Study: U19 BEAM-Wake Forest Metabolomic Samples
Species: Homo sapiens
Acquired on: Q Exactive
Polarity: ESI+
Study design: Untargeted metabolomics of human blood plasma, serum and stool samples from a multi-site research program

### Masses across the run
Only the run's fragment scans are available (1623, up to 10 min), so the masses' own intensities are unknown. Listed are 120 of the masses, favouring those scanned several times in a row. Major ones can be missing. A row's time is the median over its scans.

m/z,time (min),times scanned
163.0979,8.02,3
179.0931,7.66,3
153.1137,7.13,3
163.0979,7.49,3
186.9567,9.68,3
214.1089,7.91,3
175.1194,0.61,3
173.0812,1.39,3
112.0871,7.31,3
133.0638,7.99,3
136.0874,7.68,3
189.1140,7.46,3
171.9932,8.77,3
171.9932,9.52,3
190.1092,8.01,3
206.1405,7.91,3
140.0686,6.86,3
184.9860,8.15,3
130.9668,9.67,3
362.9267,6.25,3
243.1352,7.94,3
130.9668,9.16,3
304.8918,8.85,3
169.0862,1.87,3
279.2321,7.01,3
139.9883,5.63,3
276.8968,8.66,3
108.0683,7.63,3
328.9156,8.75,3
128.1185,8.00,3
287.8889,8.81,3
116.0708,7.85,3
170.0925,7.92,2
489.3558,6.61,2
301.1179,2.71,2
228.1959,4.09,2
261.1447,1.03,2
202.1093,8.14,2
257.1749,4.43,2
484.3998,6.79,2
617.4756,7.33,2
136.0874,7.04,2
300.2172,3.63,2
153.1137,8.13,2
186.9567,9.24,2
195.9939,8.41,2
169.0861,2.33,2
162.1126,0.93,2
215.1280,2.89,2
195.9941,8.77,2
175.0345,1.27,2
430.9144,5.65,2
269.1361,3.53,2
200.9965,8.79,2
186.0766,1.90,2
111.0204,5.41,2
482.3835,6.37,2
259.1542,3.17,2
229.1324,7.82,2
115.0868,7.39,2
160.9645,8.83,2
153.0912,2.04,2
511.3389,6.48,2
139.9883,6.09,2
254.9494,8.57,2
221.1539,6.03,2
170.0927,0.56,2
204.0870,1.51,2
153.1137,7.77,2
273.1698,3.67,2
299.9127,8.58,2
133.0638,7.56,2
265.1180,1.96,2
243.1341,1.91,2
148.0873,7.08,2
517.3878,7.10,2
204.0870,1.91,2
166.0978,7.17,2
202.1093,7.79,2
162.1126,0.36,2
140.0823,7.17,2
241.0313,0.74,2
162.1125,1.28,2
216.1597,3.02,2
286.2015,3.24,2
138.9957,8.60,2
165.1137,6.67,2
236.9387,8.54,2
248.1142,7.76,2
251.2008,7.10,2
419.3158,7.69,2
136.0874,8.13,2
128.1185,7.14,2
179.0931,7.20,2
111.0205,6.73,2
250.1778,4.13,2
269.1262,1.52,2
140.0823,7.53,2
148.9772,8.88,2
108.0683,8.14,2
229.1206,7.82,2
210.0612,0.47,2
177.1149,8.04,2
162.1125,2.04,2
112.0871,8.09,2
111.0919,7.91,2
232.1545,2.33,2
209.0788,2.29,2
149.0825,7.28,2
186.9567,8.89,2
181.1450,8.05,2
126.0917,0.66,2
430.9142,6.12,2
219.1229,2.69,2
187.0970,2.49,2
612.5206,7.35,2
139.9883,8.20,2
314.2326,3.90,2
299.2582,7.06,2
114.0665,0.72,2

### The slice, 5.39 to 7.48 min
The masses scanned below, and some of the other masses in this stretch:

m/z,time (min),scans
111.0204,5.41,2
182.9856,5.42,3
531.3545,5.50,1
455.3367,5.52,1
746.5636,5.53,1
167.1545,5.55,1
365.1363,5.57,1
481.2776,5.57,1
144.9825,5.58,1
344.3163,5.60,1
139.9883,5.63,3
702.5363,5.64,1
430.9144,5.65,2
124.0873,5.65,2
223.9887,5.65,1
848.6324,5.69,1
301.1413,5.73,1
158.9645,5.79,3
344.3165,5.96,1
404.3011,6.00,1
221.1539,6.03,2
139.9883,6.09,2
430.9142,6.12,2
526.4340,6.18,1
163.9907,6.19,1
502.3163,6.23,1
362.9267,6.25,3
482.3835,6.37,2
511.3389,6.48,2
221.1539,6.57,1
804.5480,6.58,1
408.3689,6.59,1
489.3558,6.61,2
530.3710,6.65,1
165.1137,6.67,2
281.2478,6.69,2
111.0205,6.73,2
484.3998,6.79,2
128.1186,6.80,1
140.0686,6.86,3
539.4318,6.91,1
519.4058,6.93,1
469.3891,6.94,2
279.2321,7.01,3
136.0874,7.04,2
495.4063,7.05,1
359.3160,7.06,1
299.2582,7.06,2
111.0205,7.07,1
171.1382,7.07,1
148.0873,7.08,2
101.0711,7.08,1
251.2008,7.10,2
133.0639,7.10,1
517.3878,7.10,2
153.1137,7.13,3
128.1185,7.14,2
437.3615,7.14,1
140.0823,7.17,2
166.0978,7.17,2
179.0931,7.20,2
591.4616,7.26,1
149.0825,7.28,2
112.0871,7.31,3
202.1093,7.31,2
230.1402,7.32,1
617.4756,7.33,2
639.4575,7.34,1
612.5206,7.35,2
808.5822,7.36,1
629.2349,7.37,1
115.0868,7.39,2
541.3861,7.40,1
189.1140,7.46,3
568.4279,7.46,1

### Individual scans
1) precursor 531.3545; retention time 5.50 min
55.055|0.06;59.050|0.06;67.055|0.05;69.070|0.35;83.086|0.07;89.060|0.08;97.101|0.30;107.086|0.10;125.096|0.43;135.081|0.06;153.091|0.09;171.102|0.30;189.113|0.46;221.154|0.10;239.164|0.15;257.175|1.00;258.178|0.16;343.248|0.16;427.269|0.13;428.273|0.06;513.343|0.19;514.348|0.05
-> Tentative composition C28H51O9+. Confidence 0.56.
Possible structures for C28H50O9 [M+H]+ (probability): 0.10 CC(C)(CO)COC(=O)CCCCCCCC(=O)OCC(C)(C)COC(=O)CCCCCCCC(=O)O (in silico); 0.90 something else
Annotated peaks: 55.055 C4H7+; 59.050 C3H7O+; 67.055 C5H7+; 69.070 C5H9+; 83.086 C6H11+; 89.060 C4H9O2+; 97.101 C7H13+; 107.086 C8H11+; 125.096 C8H13O+; 135.081 C9H11O+; 153.091 C9H13O2+; 171.102 C9H15O3+; 189.113 C9H17O4+; 221.154 C14H21O2+; 239.164 C14H23O3+; 257.175 C14H25O4+; 343.248 C19H35O5+; 427.269 C23H39O7+; 513.343 C28H49O8+ (loss of H2O)

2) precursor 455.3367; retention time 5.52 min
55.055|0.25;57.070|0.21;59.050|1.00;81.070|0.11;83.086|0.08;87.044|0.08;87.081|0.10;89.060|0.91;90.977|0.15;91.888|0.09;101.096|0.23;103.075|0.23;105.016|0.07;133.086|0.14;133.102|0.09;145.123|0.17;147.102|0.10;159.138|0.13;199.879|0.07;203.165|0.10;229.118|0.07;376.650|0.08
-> Candidate ion formulas, none certain: C26H47O6+ 0.79. If right, neutral C26H46O6, [M+H]+. Under C26H47O6+: fragments: 203.165 C11H23O3+, 159.138 C9H19O2+, 147.102 C7H15O3+, 145.123 C8H17O2+, 133.102 C10H13+, 103.075 C5H11O2+, 101.096 C6H13O+, 87.081 C5H11O+, 87.044 C4H7O2+, 83.086 C6H11+, 81.070 C6H9+, 59.050 C3H7O+, 57.070 C4H9+, 55.055 C4H7+.

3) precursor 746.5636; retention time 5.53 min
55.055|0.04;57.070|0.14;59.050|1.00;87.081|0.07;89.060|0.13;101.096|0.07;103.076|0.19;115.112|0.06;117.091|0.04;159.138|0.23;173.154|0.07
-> C37H80NO13+; most likely C37H76O13 as [M+NH4]+. No structure assigned. Confidence 0.75. Likely class: Organooxygen compounds.
Annotated peaks: 55.055 C4H7+; 57.070 C4H9+; 59.050 C3H7O+; 87.081 C5H11O+; 89.060 C4H9O2+; 101.096 C6H13O+; 103.076 C5H11O2+; 115.112 C7H15O+; 117.091 C6H13O2+; 159.138 C9H19O2+; 173.154 C10H21O2+

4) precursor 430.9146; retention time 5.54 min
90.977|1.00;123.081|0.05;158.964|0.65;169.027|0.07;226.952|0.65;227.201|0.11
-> Likely salt cluster ion. Confidence 0.84.

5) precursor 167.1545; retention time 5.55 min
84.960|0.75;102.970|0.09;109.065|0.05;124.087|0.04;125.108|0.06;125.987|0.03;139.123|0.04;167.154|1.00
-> Tentative composition C10H19N2+. This spectrum alone may not be enough to confirm it.

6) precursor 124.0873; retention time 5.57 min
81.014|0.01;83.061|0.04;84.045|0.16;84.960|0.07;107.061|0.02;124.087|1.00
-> Tentative composition C6H10N3+.

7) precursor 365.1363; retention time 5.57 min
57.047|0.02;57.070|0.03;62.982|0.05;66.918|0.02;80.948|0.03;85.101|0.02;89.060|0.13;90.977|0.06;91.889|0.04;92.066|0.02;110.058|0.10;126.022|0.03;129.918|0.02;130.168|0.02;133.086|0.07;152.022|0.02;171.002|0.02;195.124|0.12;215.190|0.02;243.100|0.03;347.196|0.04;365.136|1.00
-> Ion formula C20H22NaO5+; adduct and structure open. A better scan would help confirm this.

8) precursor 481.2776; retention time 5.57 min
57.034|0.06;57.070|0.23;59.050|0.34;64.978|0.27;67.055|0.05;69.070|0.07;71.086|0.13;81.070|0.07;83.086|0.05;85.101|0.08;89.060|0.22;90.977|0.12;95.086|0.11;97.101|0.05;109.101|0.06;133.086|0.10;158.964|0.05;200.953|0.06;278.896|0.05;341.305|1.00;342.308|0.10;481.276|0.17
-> C24H42NaO8+; most likely C24H42O8 as [M+Na]+. No structure assigned. This ion alone may not settle the call. Confidence 0.86.
Annotated peaks: 57.034 C3H5O+; 57.070 C4H9+; 59.050 C3H7O+; 67.055 C5H7+; 69.070 C5H9+; 71.086 C5H11+; 81.070 C6H9+; 83.086 C6H11+; 85.101 C6H13+; 89.060 C4H9O2+; 95.086 C7H11+; 97.101 C7H13+; 109.101 C8H13+; 133.086 C6H13O3+; 341.305 C21H41O3+; 481.276 C24H42NaO8+ (precursor)

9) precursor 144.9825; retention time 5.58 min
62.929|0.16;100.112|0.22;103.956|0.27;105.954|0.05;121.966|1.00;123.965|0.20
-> Likely inorganic or metal-containing ion. Confidence 0.80.

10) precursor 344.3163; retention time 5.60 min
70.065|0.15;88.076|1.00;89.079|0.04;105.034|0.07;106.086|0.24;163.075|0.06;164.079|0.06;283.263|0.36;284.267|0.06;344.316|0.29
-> Tentatively N,N-bis(2-hydroxyethyl)hexadecanamide, CCCCCCCCCCCCCCCC(=O)N(CCO)CCO or a related isomer (C20H41NO3, [M+H]+). Confidence 0.65. Likely class: Fatty Acyls.
Annotated peaks: 70.065 C4H8N+; 88.076 C4H10NO+; 106.086 C4H12NO2+; 283.263 C18H35O2+ (loss of C2H7NO); 344.316 C20H42NO3+ (precursor)

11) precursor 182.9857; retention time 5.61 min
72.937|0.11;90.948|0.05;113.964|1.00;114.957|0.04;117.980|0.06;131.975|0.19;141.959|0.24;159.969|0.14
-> Likely inorganic or metal-containing ion. Confidence 0.80.

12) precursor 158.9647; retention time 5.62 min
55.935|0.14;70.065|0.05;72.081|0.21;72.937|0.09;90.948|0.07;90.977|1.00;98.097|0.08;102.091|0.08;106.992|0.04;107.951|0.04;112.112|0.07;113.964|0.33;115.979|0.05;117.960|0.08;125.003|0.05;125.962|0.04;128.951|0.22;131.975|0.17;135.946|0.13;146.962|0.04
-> Likely salt cluster ion. Confidence 0.80.

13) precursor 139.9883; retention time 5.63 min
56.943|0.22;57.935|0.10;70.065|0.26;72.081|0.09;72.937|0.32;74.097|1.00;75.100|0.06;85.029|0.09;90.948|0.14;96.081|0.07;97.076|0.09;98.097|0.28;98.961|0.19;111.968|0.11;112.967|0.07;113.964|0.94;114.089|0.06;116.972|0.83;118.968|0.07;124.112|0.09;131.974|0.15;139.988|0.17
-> Likely inorganic or metal-containing ion. A better scan would help confirm this. Confidence 0.78.

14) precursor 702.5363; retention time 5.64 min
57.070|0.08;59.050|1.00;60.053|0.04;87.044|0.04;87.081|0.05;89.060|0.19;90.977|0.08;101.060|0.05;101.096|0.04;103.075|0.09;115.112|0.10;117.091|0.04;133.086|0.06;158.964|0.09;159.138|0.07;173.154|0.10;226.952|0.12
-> C35H76NO12+; most likely C35H72O12 as [M+NH4]+. No structure assigned. Confidence 0.77. Likely class: Organooxygen compounds. A better scan would help confirm this.
Annotated peaks: 57.070 C4H9+; 59.050 C3H7O+; 87.044 C4H7O2+; 87.081 C5H11O+; 89.060 C4H9O2+; 101.060 C5H9O2+; 101.096 C6H13O+; 103.075 C5H11O2+; 115.112 C7H15O+; 117.091 C6H13O2+; 133.086 C6H13O3+; 159.138 C9H19O2+; 173.154 C10H21O2+

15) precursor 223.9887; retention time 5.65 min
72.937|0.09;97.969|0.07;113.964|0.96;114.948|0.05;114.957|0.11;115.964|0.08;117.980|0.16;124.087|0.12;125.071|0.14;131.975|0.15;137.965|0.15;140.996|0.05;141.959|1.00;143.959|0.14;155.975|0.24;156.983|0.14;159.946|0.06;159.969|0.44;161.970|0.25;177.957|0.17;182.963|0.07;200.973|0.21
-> Likely inorganic or metal-containing ion. Confidence 0.80.

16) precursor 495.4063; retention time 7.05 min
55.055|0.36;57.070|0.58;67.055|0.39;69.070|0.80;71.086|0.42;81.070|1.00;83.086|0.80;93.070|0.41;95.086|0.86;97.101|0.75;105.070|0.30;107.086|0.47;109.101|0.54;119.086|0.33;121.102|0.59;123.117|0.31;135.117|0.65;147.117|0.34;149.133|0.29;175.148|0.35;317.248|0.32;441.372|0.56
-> C30H55O5+; most likely C30H54O5 as [M+H]+. No structure assigned. Confidence 0.71.
Annotated peaks: 55.055 C4H7+; 57.070 C4H9+; 67.055 C5H7+; 69.070 C5H9+; 71.086 C5H11+; 81.070 C6H9+; 83.086 C6H11+; 93.070 C7H9+; 95.086 C7H11+; 97.101 C7H13+; 105.070 C8H9+; 107.086 C8H11+; 109.101 C8H13+; 119.086 C9H11+; 121.102 C9H13+; 123.117 C9H15+; 135.117 C10H15+; 147.117 C11H15+; 149.133 C11H17+; 175.148 C13H19+; 441.372 C30H49O2+ (loss of 3 H2O)

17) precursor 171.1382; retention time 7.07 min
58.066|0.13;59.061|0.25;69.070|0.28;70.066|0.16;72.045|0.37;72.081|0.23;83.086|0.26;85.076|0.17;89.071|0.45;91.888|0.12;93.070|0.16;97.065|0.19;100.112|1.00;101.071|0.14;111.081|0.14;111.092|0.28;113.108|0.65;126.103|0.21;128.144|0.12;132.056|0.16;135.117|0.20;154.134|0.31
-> Neutral losses: 2 H2O to 135.117. Low-mass fragments fit 154.134 C8H16N3+, 126.103 C6H12N3+, 113.108 C6H13N2+, 111.092 C6H11N2+, 111.081 C7H11O+, 101.071 C4H9N2O+, 100.112 C6H14N+, 97.065 C6H9O+, 83.086 C6H11+, 69.070 C5H9+.

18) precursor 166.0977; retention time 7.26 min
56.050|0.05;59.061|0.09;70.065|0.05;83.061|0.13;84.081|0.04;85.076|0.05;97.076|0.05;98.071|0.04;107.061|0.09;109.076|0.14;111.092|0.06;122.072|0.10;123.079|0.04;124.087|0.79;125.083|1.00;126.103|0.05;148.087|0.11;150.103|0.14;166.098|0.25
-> C8H12N3O+; most likely C8H11N3O as [M+H]+. No structure assigned. A better scan would help confirm this. Confidence 0.84.
Possible structures for C8H11N3O [M+H]+ (probability): 0.08 N-(2,5-dimethylpyrimidin-4-yl)acetamide, CC(=O)Nc1nc(C)ncc1C (in silico); 0.04 CC(=O)Nc1cnc(C)nc1C (in silico); 0.03 CC(=O)Nc1nc(C)cnc1C (in silico); 0.85 something else
Annotated peaks: 56.050 C3H6N+; 59.061 C2H7N2+; 70.065 C4H8N+ (loss of C4H4N2O); 83.061 C4H7N2+ (loss of C4H5NO); 84.081 C5H10N+ (loss of C3H2N2O); 85.076 C4H9N2+ (loss of C4H3NO); 97.076 C5H9N2+ (loss of C3H3NO); 98.071 C4H8N3+ (loss of C4H4O); 107.061 C6H7N2+ (loss of C2H5NO); 109.076 C6H9N2+ (loss of C2H3NO); 111.092 C6H11N2+ (loss of C2HNO); 122.072 C6H8N3+ (loss of C2H4O); 124.087 C6H10N3+ (loss of C2H2O); 148.087 C8H10N3+ (loss of H2O); 166.098 C8H12N3O+ (precursor)

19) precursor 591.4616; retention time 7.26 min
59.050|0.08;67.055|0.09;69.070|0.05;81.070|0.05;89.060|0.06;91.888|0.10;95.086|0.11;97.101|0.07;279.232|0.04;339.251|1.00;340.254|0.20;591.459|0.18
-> Low-mass fragments fit 97.101 C7H13+, 95.086 C7H11+, 89.060 C4H9O2+, 67.055 C5H7+, 59.050 C3H7O+.

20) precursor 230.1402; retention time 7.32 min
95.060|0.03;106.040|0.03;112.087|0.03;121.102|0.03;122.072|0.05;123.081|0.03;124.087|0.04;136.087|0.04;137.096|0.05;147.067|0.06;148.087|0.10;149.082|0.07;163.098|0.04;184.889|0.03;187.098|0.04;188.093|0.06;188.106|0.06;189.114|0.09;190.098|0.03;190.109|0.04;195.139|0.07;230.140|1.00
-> Tentative composition C12H16N5+. Confidence 0.79.
Annotated peaks: 95.060 C5H7N2+; 106.040 C5H4N3+; 112.087 C5H10N3+; 121.102 C9H13+; 122.072 C6H8N3+; 124.087 C6H10N3+; 136.087 C7H10N3+ (loss of C5H6N2); 147.067 C7H7N4+ (loss of C5H9N); 148.087 C8H10N3+ (loss of C4H6N2); 149.082 C7H9N4+ (loss of C5H7N); 163.098 C8H11N4+ (loss of C4H5N); 187.098 C10H11N4+ (loss of C2H5N); 188.093 C9H10N5+ (loss of C3H6); 188.106 C10H12N4+•; 189.114 C10H13N4+ (loss of C2H3N); 190.109 C9H12N5+ (loss of C3H4); 230.140 C12H16N5+ (precursor)

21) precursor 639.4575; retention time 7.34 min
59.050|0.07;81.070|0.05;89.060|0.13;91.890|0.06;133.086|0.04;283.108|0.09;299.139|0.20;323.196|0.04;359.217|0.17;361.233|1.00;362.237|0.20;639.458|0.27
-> Low-mass fragments fit 89.060 C4H9O2+, 81.070 C6H9+, 59.050 C3H7O+.

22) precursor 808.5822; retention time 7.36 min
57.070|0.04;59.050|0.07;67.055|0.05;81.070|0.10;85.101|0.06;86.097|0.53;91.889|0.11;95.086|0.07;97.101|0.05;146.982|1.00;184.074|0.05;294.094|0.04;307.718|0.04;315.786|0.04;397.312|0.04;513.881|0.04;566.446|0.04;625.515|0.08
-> C44H84NNaO8P+; most likely C44H84NO8P as [M+Na]+. No structure assigned. Confidence 0.82. Likely class: Glycerophospholipids.
Annotated peaks: 57.070 C4H9+; 59.050 C3H7O+; 67.055 C5H7+; 81.070 C6H9+; 85.101 C6H13+; 86.097 C5H12N+; 95.086 C7H11+; 97.101 C7H13+; 146.982 C2H5NaO4P+; 397.312 C27H41O2+

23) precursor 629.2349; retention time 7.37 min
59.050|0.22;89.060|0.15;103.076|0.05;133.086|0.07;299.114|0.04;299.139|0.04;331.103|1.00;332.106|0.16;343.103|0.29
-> Low-mass fragments fit 133.086 C6H13O3+, 89.060 C4H9O2+, 59.050 C3H7O+. Possible markers: 89.060 (polyethylene glycol unit). Candidate ion formulas, none certain: C31H37N2O12+ 0.27.

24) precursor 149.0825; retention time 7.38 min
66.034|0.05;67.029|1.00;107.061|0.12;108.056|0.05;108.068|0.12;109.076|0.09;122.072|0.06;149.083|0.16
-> C7H9N4+; most likely C7H8N4 as [M+H]+. No structure assigned. Confidence 0.80.
Possible structures for C7H8N4 [M+H]+ (probability): 0.23 (2,6-dimethylpyrimidin-4-yl)cyanamide, Cc1cc(NC#N)nc(C)n1; 0.14 (4,6-Dimethylpyrimidin-2-yl)cyanamide, Cc1cc(C)nc(NC#N)n1; 0.10 5,7-dimethyl-[1,2,4]triazolo[1,5-a]pyrimidine, Cc1cc(C)n2ncnc2n1; 0.53 something else
Annotated peaks: 66.034 C4H4N+ (loss of C3H5N3); 67.029 C3H3N2+ (loss of C4H6N2); 107.061 C6H7N2+ (loss of CH2N2); 108.056 C5H6N3+ (loss of C2H3N); 108.068 C6H8N2+•; 109.076 C6H9N2+ (loss of CN2); 122.072 C6H8N3+ (loss of HCN); 149.083 C7H9N4+ (precursor)

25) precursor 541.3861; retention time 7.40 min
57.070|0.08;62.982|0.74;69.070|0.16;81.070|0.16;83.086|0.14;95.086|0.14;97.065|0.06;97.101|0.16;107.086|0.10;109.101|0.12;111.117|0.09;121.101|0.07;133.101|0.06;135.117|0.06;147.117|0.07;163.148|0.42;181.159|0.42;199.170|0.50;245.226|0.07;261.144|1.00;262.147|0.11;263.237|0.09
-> Low-mass fragments fit 163.148 C12H19+, 147.117 C11H15+, 135.117 C10H15+, 133.101 C10H13+, 121.101 C9H13+, 111.117 C8H15+, 109.101 C8H13+, 107.086 C8H11+, 97.101 C7H13+, 97.065 C6H9O+, 95.086 C7H11+, 83.086 C6H11+, 81.070 C6H9+, 69.070 C5H9+, 57.070 C4H9+.

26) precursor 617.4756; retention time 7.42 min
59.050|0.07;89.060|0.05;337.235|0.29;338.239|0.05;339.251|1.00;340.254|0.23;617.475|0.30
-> C36H66NaO6+; most likely C36H66O6 as [M+Na]+. No structure assigned. Confidence 0.71.
Annotated peaks: 59.050 C3H7O+; 337.235 C18H34NaO4+; 339.251 C18H36NaO4+; 617.475 C36H66NaO6+ (precursor)

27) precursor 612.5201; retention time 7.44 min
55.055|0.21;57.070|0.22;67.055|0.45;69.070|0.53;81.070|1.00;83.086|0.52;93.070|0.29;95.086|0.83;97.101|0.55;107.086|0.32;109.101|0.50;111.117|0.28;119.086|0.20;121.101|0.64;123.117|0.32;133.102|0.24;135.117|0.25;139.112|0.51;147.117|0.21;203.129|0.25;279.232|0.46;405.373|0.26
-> Elutes with scan 26, and the two masses fit one molecule, C36H66O6, as [M+Na]+ there and [M+NH4]+ here. Likely the lipid FA 36:3;O4 (C36H66O6, [M+NH4]+). Confidence 0.82.
Annotated peaks: 55.055 C4H7+; 57.070 C4H9+; 67.055 C5H7+; 69.070 C5H9+; 81.070 C6H9+; 83.086 C6H11+; 93.070 C7H9+; 95.086 C7H11+; 97.101 C7H13+; 107.086 C8H11+; 109.101 C8H13+; 111.117 C8H15+; 119.086 C9H11+; 121.101 C9H13+; 123.117 C9H15+; 133.102 C10H13+; 135.117 C10H15+; 139.112 C9H15O+; 147.117 C11H15+; 203.129 C10H19O4+; 279.232 C18H31O2+; 405.373 C27H49O2+

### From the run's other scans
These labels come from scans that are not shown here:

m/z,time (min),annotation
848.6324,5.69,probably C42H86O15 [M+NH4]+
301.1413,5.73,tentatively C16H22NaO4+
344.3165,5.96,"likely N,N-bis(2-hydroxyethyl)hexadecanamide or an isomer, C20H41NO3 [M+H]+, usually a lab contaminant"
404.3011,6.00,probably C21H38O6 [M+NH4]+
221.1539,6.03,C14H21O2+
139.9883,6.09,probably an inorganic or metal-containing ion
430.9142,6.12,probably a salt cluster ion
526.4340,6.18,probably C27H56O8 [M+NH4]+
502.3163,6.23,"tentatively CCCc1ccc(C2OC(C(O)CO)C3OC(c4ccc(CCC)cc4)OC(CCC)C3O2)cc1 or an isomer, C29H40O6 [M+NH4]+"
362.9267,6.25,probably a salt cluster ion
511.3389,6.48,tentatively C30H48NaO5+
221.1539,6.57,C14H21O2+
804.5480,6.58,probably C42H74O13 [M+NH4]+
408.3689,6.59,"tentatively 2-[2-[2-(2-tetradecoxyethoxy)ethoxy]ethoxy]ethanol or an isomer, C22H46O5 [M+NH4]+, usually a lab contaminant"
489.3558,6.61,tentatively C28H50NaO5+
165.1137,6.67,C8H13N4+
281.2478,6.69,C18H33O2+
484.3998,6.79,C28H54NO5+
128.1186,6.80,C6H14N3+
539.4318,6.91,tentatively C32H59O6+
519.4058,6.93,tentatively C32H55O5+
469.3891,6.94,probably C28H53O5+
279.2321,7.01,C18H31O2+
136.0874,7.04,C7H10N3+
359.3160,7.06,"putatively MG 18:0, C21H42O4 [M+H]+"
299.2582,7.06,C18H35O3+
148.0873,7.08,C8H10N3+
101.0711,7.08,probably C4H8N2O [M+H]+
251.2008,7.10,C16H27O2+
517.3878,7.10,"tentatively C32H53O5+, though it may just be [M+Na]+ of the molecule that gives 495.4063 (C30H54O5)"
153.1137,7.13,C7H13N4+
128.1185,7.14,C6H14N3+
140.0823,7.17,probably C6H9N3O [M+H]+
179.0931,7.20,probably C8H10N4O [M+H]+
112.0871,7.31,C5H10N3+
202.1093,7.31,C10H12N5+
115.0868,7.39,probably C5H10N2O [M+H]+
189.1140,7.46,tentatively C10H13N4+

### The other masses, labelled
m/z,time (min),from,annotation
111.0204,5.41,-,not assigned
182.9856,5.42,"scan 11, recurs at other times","probably an inorganic or metal-containing ion (perhaps background, or a peak's tail)"
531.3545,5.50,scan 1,tentatively C28H51O9+
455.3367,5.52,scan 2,not assigned
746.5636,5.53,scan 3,probably C37H76O13 [M+NH4]+
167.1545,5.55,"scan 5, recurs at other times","tentatively C10H19N2+ (perhaps background, or a peak's tail)"
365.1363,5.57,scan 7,probably C20H22NaO5+
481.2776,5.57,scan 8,probably C24H42O8 [M+Na]+
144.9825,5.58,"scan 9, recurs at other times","probably an inorganic or metal-containing ion (perhaps background, or a peak's tail)"
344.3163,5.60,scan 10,"tentatively N,N-bis(2-hydroxyethyl)hexadecanamide or an isomer, C20H41NO3 [M+H]+, usually a lab contaminant"
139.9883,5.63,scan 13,probably an inorganic or metal-containing ion
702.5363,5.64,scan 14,probably C35H72O12 [M+NH4]+
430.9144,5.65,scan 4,probably a salt cluster ion
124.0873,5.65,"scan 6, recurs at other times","tentatively C6H10N3+ (perhaps background, or a peak's tail)"
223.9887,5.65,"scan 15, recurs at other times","probably an inorganic or metal-containing ion (perhaps background, or a peak's tail)"
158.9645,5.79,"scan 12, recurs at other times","probably a salt cluster ion (perhaps background, or a peak's tail)"
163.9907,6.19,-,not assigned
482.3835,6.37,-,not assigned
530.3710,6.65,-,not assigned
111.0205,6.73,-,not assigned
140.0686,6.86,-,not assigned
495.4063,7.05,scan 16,probably C30H54O5 [M+H]+
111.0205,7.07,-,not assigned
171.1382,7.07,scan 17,not assigned
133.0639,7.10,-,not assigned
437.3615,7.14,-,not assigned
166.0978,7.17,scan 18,probably C8H11N3O [M+H]+
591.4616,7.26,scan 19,not assigned
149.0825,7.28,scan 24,probably C7H8N4 [M+H]+
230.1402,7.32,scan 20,tentatively C12H16N5+
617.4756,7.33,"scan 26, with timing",probably [M+Na]+ of the molecule that gives 612.5206 (likely FA 36:3;O4)
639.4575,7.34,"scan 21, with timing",probably [M+2Na-H]+ of the molecule that gives 612.5206 (likely FA 36:3;O4)
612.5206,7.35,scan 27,"likely FA 36:3;O4, C36H66O6 [M+NH4]+"
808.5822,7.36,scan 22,probably C44H84NO8P [M+Na]+
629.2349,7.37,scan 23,not assigned
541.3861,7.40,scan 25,not assigned
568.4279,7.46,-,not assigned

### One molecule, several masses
- At 7.35 min, 3 masses probably come from one molecule, likely FA 36:3;O4 (C36H66O6): 612.5206 [M+NH4]+, 617.4756 [M+Na]+ and 639.4575 [M+2Na-H]+.